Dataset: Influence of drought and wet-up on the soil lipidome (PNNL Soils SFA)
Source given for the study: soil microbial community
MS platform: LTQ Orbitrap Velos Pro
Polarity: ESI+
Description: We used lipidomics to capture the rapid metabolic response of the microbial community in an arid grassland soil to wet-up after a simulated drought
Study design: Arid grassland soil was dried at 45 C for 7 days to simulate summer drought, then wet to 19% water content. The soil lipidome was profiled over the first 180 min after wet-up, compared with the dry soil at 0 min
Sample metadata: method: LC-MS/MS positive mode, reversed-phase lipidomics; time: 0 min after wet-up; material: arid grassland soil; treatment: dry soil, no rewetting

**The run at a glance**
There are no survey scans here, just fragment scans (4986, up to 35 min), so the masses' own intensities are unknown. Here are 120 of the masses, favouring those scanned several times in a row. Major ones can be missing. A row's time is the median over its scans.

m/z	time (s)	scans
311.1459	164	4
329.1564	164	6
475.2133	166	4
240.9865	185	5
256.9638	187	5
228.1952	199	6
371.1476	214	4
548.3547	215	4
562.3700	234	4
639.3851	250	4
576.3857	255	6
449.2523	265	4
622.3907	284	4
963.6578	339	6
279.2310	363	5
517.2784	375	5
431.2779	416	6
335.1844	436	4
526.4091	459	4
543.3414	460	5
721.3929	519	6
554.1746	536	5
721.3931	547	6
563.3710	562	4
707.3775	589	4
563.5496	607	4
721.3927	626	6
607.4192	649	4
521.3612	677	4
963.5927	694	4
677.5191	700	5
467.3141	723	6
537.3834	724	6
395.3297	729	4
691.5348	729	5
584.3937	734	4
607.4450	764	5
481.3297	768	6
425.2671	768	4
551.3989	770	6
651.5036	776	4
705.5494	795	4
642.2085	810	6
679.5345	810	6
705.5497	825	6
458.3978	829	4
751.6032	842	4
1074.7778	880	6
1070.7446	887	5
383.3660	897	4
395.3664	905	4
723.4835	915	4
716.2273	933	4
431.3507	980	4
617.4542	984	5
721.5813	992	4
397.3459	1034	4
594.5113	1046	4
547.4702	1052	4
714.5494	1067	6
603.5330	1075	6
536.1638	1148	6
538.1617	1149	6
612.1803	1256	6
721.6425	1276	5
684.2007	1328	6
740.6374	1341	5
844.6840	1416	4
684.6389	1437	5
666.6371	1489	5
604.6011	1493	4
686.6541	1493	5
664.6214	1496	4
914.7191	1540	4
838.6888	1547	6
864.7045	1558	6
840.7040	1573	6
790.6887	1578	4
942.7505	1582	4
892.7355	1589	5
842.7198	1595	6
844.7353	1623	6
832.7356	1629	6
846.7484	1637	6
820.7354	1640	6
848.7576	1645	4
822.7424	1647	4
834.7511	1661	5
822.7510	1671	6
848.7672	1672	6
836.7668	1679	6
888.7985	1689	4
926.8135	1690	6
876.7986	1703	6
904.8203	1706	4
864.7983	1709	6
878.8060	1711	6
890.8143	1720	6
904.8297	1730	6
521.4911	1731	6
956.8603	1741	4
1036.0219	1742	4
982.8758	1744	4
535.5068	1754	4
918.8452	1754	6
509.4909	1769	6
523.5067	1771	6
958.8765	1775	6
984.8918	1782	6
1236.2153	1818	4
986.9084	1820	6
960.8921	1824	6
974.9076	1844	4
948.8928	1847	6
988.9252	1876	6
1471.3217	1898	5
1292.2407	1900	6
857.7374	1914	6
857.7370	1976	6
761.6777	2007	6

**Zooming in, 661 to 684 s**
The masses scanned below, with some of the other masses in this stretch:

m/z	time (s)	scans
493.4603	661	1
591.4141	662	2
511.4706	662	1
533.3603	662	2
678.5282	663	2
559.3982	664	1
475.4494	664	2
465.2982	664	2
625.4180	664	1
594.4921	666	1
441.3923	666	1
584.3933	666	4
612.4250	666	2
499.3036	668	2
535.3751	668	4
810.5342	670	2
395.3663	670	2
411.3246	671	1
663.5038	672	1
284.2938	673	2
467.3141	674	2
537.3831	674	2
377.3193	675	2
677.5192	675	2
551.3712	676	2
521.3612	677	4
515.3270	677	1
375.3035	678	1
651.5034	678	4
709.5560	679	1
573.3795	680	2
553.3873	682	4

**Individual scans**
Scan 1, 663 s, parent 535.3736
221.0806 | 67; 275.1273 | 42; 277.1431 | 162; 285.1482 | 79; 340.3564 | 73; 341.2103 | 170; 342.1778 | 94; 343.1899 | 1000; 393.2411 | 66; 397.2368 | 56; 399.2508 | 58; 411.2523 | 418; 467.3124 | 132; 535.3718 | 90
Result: Mass differences fit C5H8 to 467.3124. Best ion formula, uncertain: C35H51O4+. A better scan would help confirm this. (p = 0.72)

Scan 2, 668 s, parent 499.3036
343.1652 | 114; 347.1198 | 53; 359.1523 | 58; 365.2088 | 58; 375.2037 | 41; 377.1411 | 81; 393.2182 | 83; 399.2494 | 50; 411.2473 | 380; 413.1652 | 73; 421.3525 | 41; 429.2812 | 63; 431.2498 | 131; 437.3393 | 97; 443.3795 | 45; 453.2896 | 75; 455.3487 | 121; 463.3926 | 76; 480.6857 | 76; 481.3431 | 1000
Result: The ion is C30H43O6+. A better scan would help confirm this. Much of the strong signal is not assigned to this ion.

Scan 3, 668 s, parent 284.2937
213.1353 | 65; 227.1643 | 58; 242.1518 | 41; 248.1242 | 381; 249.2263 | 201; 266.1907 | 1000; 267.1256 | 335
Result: Best ion formula, uncertain: C18H38NO+. Much of the strong signal is not assigned to this ion.

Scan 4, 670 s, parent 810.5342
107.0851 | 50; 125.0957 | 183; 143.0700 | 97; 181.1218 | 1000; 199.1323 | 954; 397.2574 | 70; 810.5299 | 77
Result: Peaks explained: 199.1323 C11H19O3+, 181.1218 C11H17O2+, 143.0700 C7H11O3+, 125.0957 C8H13O+. [M+NH4]+ of C44H72O12; a weak lead is CCC1CC2CCC(O2)C(C)C(=O)OC(C(C)C)CC2CCC(O2)C(C)C(=O)OC(CC)CC2CCC(O2)C(C)C(=O)OC(C)CC2CCC(O2)C(C)C(=O)O1 or something close to it. (p = 0.53)

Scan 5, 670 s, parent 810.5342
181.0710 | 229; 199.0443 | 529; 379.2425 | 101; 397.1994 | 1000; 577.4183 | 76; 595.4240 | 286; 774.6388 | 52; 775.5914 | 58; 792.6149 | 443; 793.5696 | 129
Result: [M+NH4]+ of C44H72O12; a weak lead is CCC1CC2CCC(O2)C(C)C(=O)OC(C(C)C)CC2CCC(O2)C(C)C(=O)OC(CC)CC2CCC(O2)C(C)C(=O)OC(C)CC2CCC(O2)C(C)C(=O)O1 or something close to it. A better scan would help confirm this. (p = 0.52)

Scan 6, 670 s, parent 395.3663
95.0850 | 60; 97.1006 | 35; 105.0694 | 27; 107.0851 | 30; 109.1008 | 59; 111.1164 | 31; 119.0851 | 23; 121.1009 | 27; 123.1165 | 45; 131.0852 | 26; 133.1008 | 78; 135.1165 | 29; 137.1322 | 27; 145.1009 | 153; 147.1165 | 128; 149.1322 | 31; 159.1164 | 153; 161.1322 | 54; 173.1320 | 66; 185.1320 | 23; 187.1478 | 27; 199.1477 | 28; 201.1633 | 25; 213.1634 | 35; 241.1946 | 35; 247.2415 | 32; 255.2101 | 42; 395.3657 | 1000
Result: Fragment formulas: 159.1164 C12H15+, 147.1165 C11H15+, 145.1009 C11H13+. Best ion formula, uncertain: C29H47+. (p = 0.88). Likely class: Steroids and steroid derivatives.
Ranked candidates: 0.19 Ikshusterol, CCC(CCC(C)C1CCC2C3C(O)C=C4CC(O)CCC4(C)C3CCC12C)C(C)C as [M+H-2H2O]+; 0.04 Stigmast-4-ene-3,6-diol, CCC(CCC(C)C1CCC2C3CC(O)C4=CC(O)CCC4(C)C3CCC12C)C(C)C as [M+H-2H2O]+; 0.04 CCC(CCC(C)C1CCC2C3C=CC4=CC=CCC4(C)C3CCC12C)C(C)C as [M+H]+; 0.73 not listed

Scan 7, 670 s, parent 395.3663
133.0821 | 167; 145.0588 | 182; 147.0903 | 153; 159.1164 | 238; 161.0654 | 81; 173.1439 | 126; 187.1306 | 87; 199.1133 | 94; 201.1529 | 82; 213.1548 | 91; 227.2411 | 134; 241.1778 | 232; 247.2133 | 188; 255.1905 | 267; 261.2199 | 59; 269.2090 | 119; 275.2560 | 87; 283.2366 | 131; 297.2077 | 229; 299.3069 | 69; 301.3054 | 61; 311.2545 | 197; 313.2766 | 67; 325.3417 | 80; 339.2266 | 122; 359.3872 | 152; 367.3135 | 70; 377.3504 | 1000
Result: Best ion formula, uncertain: C29H47+. A better scan would help confirm this. Much of the strong signal is not assigned to this ion.

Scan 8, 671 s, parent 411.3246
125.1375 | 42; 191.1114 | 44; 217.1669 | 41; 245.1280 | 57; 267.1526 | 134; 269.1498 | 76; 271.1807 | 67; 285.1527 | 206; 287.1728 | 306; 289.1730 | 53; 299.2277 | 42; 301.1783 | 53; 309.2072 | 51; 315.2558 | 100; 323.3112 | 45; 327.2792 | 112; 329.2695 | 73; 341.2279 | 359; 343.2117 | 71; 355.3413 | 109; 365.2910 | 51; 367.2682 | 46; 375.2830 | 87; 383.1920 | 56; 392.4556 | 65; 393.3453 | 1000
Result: Best ion formula, uncertain: C28H43O2+. A better scan would help confirm this. Much of the strong signal is not assigned to this ion.

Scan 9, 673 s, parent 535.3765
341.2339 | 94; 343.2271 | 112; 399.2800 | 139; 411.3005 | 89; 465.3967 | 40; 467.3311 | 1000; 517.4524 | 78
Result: Best ion formula, uncertain: C35H51O4+. A better scan would help confirm this. (p = 0.75)

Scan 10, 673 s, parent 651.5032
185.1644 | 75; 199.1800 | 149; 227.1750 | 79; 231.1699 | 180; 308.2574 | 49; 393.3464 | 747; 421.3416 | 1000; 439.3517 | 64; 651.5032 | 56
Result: Peaks explained: 421.3416 C25H45N2O3+, 393.3464 C24H45N2O2+, 231.1699 C11H23N2O3+, 227.1750 C12H23N2O2+, 199.1800 C11H23N2O+, 185.1644 C10H21N2O+. Best ion formula, uncertain: C36H67N4O6+. (p = 0.64)

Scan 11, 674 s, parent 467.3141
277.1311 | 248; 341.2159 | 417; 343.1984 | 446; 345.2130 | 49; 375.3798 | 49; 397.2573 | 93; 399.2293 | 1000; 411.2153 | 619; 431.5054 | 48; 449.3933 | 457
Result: Best ion formula, uncertain: C30H43O4+. A better scan would help confirm this. Much of the strong signal is not assigned to this ion.

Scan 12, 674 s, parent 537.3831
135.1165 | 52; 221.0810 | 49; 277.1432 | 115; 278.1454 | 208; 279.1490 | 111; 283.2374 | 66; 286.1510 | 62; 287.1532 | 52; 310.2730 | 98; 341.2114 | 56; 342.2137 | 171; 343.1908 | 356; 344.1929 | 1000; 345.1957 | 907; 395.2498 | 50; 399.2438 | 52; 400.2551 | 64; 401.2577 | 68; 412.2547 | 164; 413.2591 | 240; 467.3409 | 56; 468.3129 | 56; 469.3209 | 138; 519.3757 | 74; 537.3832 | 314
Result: Mass differences fit C5H8 to 469.3209. Best ion formula, uncertain: C35H51O4+. The selected precursor is its M+2 isotope peak.

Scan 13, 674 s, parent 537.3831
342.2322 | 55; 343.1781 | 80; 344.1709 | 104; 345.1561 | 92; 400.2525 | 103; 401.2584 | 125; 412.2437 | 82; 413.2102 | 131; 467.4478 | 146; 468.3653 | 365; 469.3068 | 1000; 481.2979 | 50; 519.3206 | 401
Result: Best ion formula, uncertain: C35H51O4+. The selected precursor is its M+2 isotope peak.

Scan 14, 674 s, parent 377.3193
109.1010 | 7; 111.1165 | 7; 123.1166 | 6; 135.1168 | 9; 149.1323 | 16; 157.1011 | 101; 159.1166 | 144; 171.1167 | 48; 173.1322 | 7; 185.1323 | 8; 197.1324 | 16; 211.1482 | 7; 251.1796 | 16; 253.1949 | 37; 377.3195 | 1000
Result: Assigned ions: 171.1167 C13H15+, 159.1166 C12H15+, 157.1011 C12H13+. Best ion formula, uncertain: C28H41+. (p = 0.75)

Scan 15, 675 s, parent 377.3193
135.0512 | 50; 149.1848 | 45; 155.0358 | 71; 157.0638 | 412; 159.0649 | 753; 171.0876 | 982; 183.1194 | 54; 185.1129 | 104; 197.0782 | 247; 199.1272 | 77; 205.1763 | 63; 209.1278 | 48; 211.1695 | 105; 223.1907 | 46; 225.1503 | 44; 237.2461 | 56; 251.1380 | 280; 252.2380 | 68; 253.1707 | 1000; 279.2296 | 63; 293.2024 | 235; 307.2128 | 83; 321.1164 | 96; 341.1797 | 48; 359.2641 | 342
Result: Best ion formula, uncertain: C28H41+. A better scan would help confirm this. Much of the strong signal is not assigned to this ion.

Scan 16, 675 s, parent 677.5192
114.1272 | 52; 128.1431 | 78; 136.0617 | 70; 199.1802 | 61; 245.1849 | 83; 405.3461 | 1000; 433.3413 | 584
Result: Fragments with one fitting formula: 128.1431 C8H18N+, 114.1272 C7H16N+. Candidate ion formulas, none certain: C38H69N4O6+, score 0.21. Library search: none.

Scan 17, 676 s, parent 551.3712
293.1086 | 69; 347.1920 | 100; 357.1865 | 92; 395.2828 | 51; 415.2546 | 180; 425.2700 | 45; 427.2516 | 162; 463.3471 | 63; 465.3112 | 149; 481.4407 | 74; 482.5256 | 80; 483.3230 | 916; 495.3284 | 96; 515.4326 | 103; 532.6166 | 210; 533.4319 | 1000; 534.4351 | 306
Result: Best ion formula, uncertain: C35H51O5+. A better scan would help confirm this. Much of the strong signal is not assigned to this ion.

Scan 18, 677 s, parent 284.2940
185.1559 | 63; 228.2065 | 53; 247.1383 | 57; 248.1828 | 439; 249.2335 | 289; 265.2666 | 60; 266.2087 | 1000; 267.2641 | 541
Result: Best ion formula, uncertain: C18H38NO+. Much of the strong signal is not assigned to this ion.

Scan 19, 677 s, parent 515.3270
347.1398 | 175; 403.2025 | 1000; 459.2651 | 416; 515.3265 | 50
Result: Mass differences fit C4H8 to 459.2651. Fragment formulas: 459.2651 C27H40O4P+, 403.2025 C23H32O4P+, 347.1398 C19H24O4P+. C31H48O4P+; most likely C31H47O4P as [M+H]+. No structure assigned. (p = 0.85)

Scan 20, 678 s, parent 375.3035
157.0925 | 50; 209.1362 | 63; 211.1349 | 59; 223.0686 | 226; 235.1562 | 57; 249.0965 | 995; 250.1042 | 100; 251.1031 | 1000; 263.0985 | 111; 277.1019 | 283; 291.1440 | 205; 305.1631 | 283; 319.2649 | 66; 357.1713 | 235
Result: The ion is C28H39+. A better scan would help confirm this. Much of the strong signal is not assigned to this ion.

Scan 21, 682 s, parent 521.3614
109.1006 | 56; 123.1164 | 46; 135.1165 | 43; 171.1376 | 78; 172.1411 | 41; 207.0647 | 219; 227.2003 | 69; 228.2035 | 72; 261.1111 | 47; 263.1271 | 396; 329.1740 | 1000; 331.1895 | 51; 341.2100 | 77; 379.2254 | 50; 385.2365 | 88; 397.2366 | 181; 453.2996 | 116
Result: Mass differences fit C5H8 to 453.2996. Fragments with one fitting formula: 171.1376 C10H19O2+, 109.1006 C8H13+. Candidate ion formulas, none certain: C34H49O4+, score 0.85. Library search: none.

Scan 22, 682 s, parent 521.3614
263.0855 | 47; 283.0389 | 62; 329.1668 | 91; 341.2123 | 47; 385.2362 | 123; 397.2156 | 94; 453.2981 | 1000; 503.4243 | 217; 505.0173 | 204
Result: Mass differences fit C5H8 to 453.2981. Assigned product ions: 453.2981 C29H41O4+, 385.2362 C24H33O4+. Best ion formula, uncertain: C34H49O4+. (p = 0.55)

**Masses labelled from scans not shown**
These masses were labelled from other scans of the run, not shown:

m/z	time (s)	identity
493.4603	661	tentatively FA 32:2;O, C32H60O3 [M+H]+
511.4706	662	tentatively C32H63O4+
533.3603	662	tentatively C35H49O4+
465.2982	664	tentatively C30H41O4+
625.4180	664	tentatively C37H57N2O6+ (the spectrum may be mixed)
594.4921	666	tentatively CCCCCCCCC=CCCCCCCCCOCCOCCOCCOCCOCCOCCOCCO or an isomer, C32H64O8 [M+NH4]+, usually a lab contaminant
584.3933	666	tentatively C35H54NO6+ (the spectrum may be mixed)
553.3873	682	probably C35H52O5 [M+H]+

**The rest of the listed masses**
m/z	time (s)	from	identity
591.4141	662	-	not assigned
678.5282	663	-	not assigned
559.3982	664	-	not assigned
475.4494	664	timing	probably [M+H-H2O]+ of the molecule that gives 493.4603 (tentatively FA 32:2;O)
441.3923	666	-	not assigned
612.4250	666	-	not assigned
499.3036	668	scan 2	probably C30H43O6+ (the spectrum may be mixed)
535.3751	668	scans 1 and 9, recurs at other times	tentatively C35H51O4+ (perhaps background, or a peak's tail)
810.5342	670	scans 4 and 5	tentatively CCC1CC2CCC(O2)C(C)C(=O)OC(C(C)C)CC2CCC(O2)C(C)C(=O)OC(CC)CC2CCC(O2)C(C)C(=O)OC(C)CC2CCC(O2)C(C)C(=O)O1 or an isomer, C44H72O12 [M+NH4]+
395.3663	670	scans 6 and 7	tentatively C29H47+
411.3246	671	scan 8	tentatively C28H43O2+ (the spectrum may be mixed)
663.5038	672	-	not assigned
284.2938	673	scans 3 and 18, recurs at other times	tentatively C18H38NO+ (the spectrum may be mixed) (perhaps background, or a peak's tail)
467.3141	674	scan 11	tentatively C30H43O4+ (the spectrum may be mixed)
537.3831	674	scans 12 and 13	perhaps an isotope peak of C35H51O4+
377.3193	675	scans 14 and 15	tentatively C28H41+
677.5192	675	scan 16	not assigned
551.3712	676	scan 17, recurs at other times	tentatively C35H51O5+ (the spectrum may be mixed) (perhaps background, or a peak's tail)
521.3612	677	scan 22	tentatively C34H49O4+
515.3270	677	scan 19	probably C31H47O4P [M+H]+
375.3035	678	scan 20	probably C28H39+ (the spectrum may be mixed)
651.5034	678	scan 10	tentatively C36H67N4O6+
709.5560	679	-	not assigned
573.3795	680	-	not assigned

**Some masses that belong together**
- At 661 s, 2 masses probably come from one molecule, tentatively FA 32:2;O (C32H60O3): 493.4603 [M+H]+ and 475.4494 [M+H-H2O]+.